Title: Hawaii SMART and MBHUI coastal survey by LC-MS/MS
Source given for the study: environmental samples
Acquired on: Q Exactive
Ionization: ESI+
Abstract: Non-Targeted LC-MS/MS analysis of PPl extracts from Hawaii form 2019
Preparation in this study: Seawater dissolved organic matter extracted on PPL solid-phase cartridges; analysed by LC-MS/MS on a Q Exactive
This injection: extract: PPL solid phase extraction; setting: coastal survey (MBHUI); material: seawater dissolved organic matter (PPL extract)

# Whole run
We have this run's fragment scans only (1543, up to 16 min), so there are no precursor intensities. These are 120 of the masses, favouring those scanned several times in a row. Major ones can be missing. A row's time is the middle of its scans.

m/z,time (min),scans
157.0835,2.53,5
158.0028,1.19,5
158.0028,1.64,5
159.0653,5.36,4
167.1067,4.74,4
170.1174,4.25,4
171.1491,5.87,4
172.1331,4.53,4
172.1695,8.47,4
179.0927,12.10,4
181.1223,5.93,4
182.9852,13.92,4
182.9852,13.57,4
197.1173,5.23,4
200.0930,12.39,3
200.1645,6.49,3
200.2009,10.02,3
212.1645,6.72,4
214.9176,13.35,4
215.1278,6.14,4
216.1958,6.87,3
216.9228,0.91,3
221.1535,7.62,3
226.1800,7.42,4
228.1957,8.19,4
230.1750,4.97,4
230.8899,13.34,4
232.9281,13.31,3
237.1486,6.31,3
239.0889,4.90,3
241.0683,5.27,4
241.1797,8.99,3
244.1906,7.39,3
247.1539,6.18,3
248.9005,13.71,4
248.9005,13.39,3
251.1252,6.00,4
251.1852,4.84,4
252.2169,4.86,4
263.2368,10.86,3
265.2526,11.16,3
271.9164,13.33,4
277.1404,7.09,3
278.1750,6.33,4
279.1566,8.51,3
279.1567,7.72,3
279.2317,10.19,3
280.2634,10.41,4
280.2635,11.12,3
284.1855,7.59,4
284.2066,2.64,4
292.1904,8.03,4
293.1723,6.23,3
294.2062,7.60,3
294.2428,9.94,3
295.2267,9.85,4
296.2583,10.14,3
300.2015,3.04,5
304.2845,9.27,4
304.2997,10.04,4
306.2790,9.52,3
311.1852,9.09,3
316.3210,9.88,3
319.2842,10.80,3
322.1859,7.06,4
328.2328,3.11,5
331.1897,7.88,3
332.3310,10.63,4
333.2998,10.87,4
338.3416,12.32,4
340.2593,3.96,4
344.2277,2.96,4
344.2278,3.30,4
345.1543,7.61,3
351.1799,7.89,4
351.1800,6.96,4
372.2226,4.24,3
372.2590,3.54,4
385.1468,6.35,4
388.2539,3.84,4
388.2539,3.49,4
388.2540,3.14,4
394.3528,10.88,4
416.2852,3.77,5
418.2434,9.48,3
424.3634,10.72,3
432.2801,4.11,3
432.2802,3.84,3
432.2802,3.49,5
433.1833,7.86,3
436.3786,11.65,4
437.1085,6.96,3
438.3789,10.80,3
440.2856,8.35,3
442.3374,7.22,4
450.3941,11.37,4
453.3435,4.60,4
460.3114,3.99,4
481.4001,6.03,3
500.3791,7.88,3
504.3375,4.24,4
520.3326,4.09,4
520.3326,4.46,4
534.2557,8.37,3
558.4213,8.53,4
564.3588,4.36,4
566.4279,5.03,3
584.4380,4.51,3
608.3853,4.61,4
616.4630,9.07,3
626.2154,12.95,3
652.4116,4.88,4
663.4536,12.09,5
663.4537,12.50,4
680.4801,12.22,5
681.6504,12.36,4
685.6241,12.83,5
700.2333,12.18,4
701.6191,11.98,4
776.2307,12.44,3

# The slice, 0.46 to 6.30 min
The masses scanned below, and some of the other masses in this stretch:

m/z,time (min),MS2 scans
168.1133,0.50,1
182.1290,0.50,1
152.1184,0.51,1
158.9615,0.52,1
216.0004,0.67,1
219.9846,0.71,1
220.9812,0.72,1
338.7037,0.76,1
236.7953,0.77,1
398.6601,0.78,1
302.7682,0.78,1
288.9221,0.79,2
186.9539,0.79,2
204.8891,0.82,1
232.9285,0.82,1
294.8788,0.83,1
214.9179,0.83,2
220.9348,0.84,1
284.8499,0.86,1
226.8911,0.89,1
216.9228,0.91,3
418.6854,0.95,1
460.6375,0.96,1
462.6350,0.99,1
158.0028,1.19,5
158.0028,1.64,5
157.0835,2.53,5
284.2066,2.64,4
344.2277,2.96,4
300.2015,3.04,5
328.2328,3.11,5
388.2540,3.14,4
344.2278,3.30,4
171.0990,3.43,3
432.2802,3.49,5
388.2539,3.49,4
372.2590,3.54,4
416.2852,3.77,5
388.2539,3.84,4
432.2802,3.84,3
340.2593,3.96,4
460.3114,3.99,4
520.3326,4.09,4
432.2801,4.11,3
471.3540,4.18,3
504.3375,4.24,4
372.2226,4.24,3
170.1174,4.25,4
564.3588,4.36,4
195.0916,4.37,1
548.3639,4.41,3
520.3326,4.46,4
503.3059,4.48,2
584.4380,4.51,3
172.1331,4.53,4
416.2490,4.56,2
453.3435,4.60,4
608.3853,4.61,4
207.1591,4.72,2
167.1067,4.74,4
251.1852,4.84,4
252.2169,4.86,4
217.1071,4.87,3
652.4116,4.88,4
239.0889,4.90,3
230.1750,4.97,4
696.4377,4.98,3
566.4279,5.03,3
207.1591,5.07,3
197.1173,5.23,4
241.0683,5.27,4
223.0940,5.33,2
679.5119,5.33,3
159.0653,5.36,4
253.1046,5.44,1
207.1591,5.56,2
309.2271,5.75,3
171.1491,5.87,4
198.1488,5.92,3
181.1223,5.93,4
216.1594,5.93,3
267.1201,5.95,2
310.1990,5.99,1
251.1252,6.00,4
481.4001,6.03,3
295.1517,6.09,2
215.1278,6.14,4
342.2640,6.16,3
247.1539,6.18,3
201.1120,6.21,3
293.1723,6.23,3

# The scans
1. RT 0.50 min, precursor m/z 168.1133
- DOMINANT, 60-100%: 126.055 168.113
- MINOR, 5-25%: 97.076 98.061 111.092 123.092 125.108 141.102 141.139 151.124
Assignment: Best ion formula, uncertain: C8H14N3O+.
Peaks:
m/z 97.076 C5H9N2+ (C3H5NO lost)
m/z 98.061 C5H8NO+ (C3H6N2 lost)
m/z 111.092 C6H11N2+ (C2H3NO lost)
m/z 123.092 C7H11N2+ (CH3NO lost)
m/z 125.108 C7H13N2+ (HNCO lost)
m/z 141.102 C7H13N2O+ (HCN lost)
m/z 168.113 C8H14N3O+ precursor

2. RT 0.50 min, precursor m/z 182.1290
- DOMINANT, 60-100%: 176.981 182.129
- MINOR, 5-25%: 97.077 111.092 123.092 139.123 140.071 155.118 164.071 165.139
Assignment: Likely formula C9H15N3O ([M+H]+, ion C9H16N3O+). This scan alone may not settle the call.
Peaks:
m/z 97.077 C5H9N2+ (C4H7NO lost)
m/z 111.092 C6H11N2+ (C3H5NO lost)
m/z 123.092 C7H11N2+ (C2H5NO lost)
m/z 139.123 C8H15N2+ (HNCO lost)
m/z 155.118 C8H15N2O+ (HCN lost)
m/z 182.129 C9H16N3O+ precursor

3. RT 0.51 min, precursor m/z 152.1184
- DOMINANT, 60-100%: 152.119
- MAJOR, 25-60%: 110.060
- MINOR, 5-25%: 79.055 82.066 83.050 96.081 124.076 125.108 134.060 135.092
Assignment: The ion is C8H14N3+. This scan alone may not settle the call.

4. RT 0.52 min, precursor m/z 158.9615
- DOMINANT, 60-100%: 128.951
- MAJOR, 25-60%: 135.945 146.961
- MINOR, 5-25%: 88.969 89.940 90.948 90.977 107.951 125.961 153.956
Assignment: Reads as salt cluster ion.

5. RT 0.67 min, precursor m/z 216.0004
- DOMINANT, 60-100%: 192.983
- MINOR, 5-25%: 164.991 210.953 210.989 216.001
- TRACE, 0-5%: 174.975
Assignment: Reads as inorganic or metal-containing ion.

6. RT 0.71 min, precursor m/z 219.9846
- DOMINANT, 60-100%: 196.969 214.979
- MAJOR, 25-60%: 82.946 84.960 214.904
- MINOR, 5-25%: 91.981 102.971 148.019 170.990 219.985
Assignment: Reads as inorganic or metal-containing ion.

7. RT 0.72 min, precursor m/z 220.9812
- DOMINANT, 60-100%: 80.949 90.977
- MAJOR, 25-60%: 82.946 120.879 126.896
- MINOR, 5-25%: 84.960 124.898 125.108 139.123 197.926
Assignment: Reads as inorganic or metal-containing ion.

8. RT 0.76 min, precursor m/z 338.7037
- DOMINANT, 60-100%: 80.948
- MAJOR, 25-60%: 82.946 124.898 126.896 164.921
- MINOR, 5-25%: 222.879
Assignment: Reads as inorganic or metal-containing ion.

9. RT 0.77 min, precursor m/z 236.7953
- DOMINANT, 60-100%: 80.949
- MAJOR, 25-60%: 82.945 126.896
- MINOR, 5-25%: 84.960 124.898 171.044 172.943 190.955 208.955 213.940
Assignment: Reads as inorganic or metal-containing ion.

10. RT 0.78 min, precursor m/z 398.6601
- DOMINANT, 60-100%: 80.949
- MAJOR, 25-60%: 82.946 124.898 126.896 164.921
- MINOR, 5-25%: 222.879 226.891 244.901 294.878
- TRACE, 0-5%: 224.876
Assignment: Reads as inorganic or metal-containing ion.

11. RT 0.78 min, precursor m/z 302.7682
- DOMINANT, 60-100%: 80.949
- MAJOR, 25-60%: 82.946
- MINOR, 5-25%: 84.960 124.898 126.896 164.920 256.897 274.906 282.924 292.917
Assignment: Reads as inorganic or metal-containing ion.

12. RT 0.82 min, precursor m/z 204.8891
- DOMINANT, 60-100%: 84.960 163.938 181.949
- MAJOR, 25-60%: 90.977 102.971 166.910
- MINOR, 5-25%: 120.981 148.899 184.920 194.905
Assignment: Reads as inorganic or metal-containing ion.

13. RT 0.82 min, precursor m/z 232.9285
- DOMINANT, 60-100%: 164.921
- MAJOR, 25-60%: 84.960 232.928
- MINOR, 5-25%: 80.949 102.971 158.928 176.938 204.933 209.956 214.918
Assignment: Reads as inorganic or metal-containing ion. This scan alone may not settle the call.

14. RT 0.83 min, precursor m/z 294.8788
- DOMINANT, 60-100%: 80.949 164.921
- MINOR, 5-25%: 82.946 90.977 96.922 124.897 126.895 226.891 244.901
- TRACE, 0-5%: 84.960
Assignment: Reads as inorganic or metal-containing ion.

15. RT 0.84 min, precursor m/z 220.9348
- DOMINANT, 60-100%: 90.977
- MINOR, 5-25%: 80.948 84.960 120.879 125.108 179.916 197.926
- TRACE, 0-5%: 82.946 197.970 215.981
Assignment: Reads as inorganic or metal-containing ion.

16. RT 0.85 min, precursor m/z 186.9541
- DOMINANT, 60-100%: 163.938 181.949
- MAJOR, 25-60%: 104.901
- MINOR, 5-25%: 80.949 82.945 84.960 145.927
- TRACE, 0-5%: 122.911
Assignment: Reads as inorganic or metal-containing ion.

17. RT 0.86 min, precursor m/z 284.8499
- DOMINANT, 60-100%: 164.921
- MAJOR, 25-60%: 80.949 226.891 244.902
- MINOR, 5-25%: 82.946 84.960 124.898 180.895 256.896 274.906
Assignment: Reads as inorganic or metal-containing ion.

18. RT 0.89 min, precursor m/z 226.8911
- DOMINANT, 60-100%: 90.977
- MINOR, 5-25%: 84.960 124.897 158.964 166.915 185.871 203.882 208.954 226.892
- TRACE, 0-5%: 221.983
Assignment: Reads as inorganic or metal-containing ion.

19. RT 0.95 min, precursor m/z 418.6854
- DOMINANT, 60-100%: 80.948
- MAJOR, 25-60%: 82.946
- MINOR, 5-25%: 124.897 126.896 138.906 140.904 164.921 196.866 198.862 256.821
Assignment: Reads as inorganic or metal-containing ion.

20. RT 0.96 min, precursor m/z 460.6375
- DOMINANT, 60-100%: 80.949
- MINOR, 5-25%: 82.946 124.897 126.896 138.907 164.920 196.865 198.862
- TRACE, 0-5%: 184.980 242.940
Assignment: Reads as inorganic or metal-containing ion.

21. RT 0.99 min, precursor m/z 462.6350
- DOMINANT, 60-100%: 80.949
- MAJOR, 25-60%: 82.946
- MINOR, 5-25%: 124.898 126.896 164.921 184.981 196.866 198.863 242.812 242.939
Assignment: Reads as inorganic or metal-containing ion.

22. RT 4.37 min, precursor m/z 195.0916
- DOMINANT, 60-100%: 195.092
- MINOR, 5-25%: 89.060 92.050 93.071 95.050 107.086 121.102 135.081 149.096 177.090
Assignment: The ion is C13H11N2+.

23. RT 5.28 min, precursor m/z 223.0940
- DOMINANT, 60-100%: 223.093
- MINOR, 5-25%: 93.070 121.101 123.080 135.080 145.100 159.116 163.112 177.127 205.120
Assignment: Small ions: 93.070 C7H9+. No formula scored well. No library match.

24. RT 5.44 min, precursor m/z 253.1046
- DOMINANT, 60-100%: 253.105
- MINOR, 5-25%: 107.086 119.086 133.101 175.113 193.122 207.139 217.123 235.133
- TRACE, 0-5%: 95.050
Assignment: Likely formula C11H18O5 ([M+Na]+, ion C11H18NaO5+).
Peaks:
m/z 95.050 C6H7O+ (C5H11NaO4 lost)
m/z 107.086 C8H11+ (C3H7NaO5 lost)
m/z 119.086 C9H11+
m/z 133.101 C10H13+
m/z 253.105 C11H18NaO5+ precursor

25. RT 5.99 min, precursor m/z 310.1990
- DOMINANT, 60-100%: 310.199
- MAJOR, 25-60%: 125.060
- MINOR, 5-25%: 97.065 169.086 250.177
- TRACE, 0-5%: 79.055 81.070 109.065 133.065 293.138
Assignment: Best ion formula, uncertain: C15H29NNaO4+. This ion alone may not settle the call.
Peaks:
m/z 79.055 C6H7+
m/z 81.070 C6H9+
m/z 97.065 C6H9O+
m/z 109.065 C7H9O+
m/z 125.060 C7H9O2+
m/z 133.065 C9H9O+
m/z 169.086 C9H13O3+
m/z 310.199 C15H29NNaO4+ precursor

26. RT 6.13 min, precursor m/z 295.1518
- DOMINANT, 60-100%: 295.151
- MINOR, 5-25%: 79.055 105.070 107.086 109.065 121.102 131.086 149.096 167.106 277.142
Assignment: Mass differences fit H2O to 277.142. Small ions: 131.086 C10H11+, 109.065 C7H9O+, 107.086 C8H11+, 105.070 C8H9+, 79.055 C6H7+. Ranked ion formulas (unconfirmed): C14H24NaO5+, score 0.12. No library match.

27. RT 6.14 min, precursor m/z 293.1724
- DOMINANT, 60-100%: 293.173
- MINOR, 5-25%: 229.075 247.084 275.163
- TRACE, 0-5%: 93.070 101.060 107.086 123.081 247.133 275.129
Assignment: Likely formula C15H26O4 ([M+Na]+, ion C15H26NaO4+). This scan alone may not settle the call.
Peaks:
m/z 93.070 C7H9+
m/z 101.060 C5H9O2+ (C10H17NaO2 lost)
m/z 107.086 C8H11+ (C7H15NaO4 lost)
m/z 123.081 C8H11O+ (C7H15NaO3 lost)
m/z 275.163 C15H24NaO3+ (H2O lost)
m/z 293.173 C15H26NaO4+ precursor

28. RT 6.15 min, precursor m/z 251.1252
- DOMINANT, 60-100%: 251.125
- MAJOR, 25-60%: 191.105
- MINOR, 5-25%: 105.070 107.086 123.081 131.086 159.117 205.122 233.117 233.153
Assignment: Best ion formula, uncertain: C12H20NaO4+.
Peaks:
m/z 105.070 C8H9+
m/z 107.086 C8H11+ (C4H9NaO4 lost)
m/z 123.081 C8H11O+ (C4H9NaO3 lost)
m/z 131.086 C10H11+
m/z 159.117 C12H15+
m/z 191.105 C10H16NaO2+ (C2H4O2 lost)
m/z 205.122 C11H18NaO2+ (CH2O2 lost)
m/z 251.125 C12H20NaO4+ precursor

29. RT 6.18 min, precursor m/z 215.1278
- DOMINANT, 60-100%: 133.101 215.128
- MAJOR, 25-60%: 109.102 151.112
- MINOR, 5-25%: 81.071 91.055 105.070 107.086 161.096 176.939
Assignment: Tentatively the lipid FA 11:2;O2 (C11H18O4, [M+H]+).
Peaks:
m/z 81.071 C6H9+ (C5H10O4 lost)
m/z 91.055 C7H7+
m/z 105.070 C8H9+
m/z 107.086 C8H11+ (C3H8O4 lost)
m/z 109.102 C8H13+ (C3H6O4 lost)
m/z 133.101 C10H13+
m/z 151.112 C10H15O+ (CH2O2 + H2O lost)
m/z 161.096 C11H13O+ (3 H2O lost)
m/z 215.128 C11H19O4+ precursor

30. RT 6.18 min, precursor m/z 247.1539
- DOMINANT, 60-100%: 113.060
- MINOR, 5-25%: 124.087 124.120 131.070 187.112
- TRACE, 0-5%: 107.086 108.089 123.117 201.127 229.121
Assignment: Likely formula C12H22O5 ([M+H]+, ion C12H23O5+).
Peaks:
m/z 107.086 C8H11+
m/z 113.060 C6H9O2+ (C6H14O3 lost)
m/z 131.070 C6H11O3+ (C6H12O2 lost)

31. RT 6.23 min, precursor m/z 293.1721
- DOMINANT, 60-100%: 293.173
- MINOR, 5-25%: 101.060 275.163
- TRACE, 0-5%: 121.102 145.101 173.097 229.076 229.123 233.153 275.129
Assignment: Likely formula C15H26O4 ([M+Na]+, ion C15H26NaO4+).
Peaks:
m/z 101.060 C5H9O2+ (C10H17NaO2 lost)
m/z 145.101 C11H13+
m/z 173.097 C12H13O+
m/z 275.163 C15H24NaO3+ (H2O lost)
m/z 293.173 C15H26NaO4+ precursor

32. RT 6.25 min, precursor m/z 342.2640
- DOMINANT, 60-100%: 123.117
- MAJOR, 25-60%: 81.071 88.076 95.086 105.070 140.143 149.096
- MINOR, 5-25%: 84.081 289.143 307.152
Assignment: Ranked ion formulas (unconfirmed): C19H36NO4+, score 0.81. If C19H36NO4+: assigned product ions: 149.096 C10H13O+, 140.143 C9H18N+, 123.117 C9H15+, 105.070 C8H9+, 95.086 C7H11+, 88.076 C4H10NO+, 84.081 C5H10N+, 81.071 C6H9+. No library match.

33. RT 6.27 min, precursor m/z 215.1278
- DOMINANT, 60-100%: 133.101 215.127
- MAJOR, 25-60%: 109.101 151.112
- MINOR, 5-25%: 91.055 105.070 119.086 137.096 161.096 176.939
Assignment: Tentatively the lipid FA 11:2;O2 (C11H18O4, [M+H]+).
Peaks:
m/z 91.055 C7H7+
m/z 105.070 C8H9+
m/z 109.101 C8H13+ (C3H6O4 lost)
m/z 119.086 C9H11+
m/z 133.101 C10H13+
m/z 137.096 C9H13O+ (C2H6O3 lost)
m/z 151.112 C10H15O+ (CH2O2 + H2O lost)
m/z 161.096 C11H13O+ (3 H2O lost)
m/z 215.127 C11H19O4+ precursor

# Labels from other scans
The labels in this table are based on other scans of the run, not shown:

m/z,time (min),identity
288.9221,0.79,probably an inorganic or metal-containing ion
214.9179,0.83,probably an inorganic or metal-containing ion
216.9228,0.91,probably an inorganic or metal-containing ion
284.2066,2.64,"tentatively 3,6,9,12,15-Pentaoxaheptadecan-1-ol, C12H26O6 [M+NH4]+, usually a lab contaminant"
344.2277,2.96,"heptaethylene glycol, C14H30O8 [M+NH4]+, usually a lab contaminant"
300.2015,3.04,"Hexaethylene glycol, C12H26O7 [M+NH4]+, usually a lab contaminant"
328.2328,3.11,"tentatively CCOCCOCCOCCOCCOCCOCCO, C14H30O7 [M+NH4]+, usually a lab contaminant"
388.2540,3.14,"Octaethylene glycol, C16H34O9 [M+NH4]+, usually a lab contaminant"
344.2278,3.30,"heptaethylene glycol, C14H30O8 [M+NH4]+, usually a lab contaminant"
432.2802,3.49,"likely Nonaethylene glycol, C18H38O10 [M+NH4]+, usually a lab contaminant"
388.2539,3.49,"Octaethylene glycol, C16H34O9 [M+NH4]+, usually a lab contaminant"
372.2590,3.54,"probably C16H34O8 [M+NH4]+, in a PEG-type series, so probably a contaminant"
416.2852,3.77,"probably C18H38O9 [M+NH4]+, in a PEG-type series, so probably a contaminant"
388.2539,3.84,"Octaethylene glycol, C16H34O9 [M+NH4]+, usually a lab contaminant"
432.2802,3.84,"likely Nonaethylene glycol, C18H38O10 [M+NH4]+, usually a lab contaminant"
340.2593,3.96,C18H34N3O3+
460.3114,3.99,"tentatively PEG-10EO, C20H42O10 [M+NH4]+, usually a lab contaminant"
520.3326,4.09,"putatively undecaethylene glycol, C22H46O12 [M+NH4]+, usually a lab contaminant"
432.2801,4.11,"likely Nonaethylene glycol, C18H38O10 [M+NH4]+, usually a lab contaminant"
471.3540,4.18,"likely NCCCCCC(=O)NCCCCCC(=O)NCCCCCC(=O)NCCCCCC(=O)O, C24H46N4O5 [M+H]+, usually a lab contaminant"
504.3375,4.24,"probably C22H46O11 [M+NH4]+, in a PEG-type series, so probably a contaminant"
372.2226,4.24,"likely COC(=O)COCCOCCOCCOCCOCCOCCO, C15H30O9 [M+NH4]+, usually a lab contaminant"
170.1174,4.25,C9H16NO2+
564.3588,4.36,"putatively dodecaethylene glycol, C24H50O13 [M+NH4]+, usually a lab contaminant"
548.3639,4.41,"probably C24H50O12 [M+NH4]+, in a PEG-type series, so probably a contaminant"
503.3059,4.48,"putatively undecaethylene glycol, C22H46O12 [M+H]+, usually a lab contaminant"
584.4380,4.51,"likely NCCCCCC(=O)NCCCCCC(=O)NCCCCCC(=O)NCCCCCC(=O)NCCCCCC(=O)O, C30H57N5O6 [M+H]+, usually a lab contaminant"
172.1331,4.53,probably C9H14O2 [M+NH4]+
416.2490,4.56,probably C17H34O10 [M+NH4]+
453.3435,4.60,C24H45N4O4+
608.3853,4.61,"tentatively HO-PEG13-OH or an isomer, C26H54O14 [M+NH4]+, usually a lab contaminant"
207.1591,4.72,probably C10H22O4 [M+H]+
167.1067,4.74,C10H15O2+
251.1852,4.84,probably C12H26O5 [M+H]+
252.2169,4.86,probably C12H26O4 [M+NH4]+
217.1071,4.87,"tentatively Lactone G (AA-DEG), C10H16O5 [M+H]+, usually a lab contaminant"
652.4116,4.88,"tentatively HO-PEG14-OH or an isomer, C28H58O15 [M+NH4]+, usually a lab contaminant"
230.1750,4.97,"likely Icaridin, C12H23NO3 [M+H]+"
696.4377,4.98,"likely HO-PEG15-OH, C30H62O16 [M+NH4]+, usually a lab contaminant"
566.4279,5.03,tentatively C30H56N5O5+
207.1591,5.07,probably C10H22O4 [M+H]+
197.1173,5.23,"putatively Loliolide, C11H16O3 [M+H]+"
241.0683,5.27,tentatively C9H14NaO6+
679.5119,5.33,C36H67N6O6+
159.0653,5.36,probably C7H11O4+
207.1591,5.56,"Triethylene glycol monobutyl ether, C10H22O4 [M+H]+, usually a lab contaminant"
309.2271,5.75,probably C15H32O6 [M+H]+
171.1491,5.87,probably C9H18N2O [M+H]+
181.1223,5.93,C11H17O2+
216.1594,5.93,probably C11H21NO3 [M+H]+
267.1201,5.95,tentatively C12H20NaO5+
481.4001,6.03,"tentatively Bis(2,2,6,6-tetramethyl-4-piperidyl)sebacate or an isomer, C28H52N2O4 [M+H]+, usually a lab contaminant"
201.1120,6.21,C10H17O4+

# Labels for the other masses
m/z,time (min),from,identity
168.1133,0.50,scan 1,tentatively C8H14N3O+
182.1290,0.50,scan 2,probably C9H15N3O [M+H]+
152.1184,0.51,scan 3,probably C8H14N3+
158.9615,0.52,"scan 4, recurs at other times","probably a salt cluster ion (perhaps background, or a peak's tail)"
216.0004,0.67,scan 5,probably an inorganic or metal-containing ion
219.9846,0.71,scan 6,probably an inorganic or metal-containing ion
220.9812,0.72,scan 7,probably an inorganic or metal-containing ion
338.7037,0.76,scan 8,probably an inorganic or metal-containing ion
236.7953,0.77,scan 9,probably an inorganic or metal-containing ion
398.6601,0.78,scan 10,probably an inorganic or metal-containing ion
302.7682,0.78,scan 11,probably an inorganic or metal-containing ion
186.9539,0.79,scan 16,probably an inorganic or metal-containing ion
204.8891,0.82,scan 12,probably an inorganic or metal-containing ion
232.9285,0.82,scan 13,probably an inorganic or metal-containing ion
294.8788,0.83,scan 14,probably an inorganic or metal-containing ion
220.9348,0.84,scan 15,probably an inorganic or metal-containing ion
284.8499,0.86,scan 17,probably an inorganic or metal-containing ion
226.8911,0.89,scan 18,probably an inorganic or metal-containing ion
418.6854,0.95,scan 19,probably an inorganic or metal-containing ion
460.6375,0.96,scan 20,probably an inorganic or metal-containing ion
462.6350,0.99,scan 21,probably an inorganic or metal-containing ion
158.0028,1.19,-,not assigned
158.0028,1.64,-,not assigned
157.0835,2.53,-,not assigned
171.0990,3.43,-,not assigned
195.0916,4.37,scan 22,probably C13H11N2+
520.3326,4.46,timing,"probably [M+NH4]+ of the molecule that gives 503.3059 (putatively undecaethylene glycol), usually a lab contaminant"
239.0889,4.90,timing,"probably [M+Na]+ of the molecule that gives 217.1071 (tentatively Lactone G (AA-DEG)), usually a lab contaminant"
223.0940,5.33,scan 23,not assigned
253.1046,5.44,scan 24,probably C11H18O5 [M+Na]+
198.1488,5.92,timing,probably [M+H-H2O]+ of the molecule that gives 216.1594 (C11H21NO3)
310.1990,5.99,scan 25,tentatively C15H29NNaO4+
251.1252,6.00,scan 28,tentatively C12H20NaO4+
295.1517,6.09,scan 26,not assigned
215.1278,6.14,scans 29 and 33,"tentatively FA 11:2;O2, C11H18O4 [M+H]+"
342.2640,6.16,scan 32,not assigned
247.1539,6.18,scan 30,probably C12H22O5 [M+H]+
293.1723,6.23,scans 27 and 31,probably C15H26O4 [M+Na]+

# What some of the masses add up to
- At 4.48 min, 2 masses probably come from one molecule, putatively undecaethylene glycol (C22H46O12), usually a lab contaminant: 503.3059 [M+H]+ and 520.3326 [M+NH4]+.
- At 4.87 min, 2 masses probably come from one molecule, tentatively Lactone G (AA-DEG) (C10H16O5), usually a lab contaminant: 217.1071 [M+H]+ and 239.0889 [M+Na]+.
- At 5.93 min, 2 masses probably come from one molecule, C11H21NO3: 216.1594 [M+H]+ and 198.1488 [M+H-H2O]+.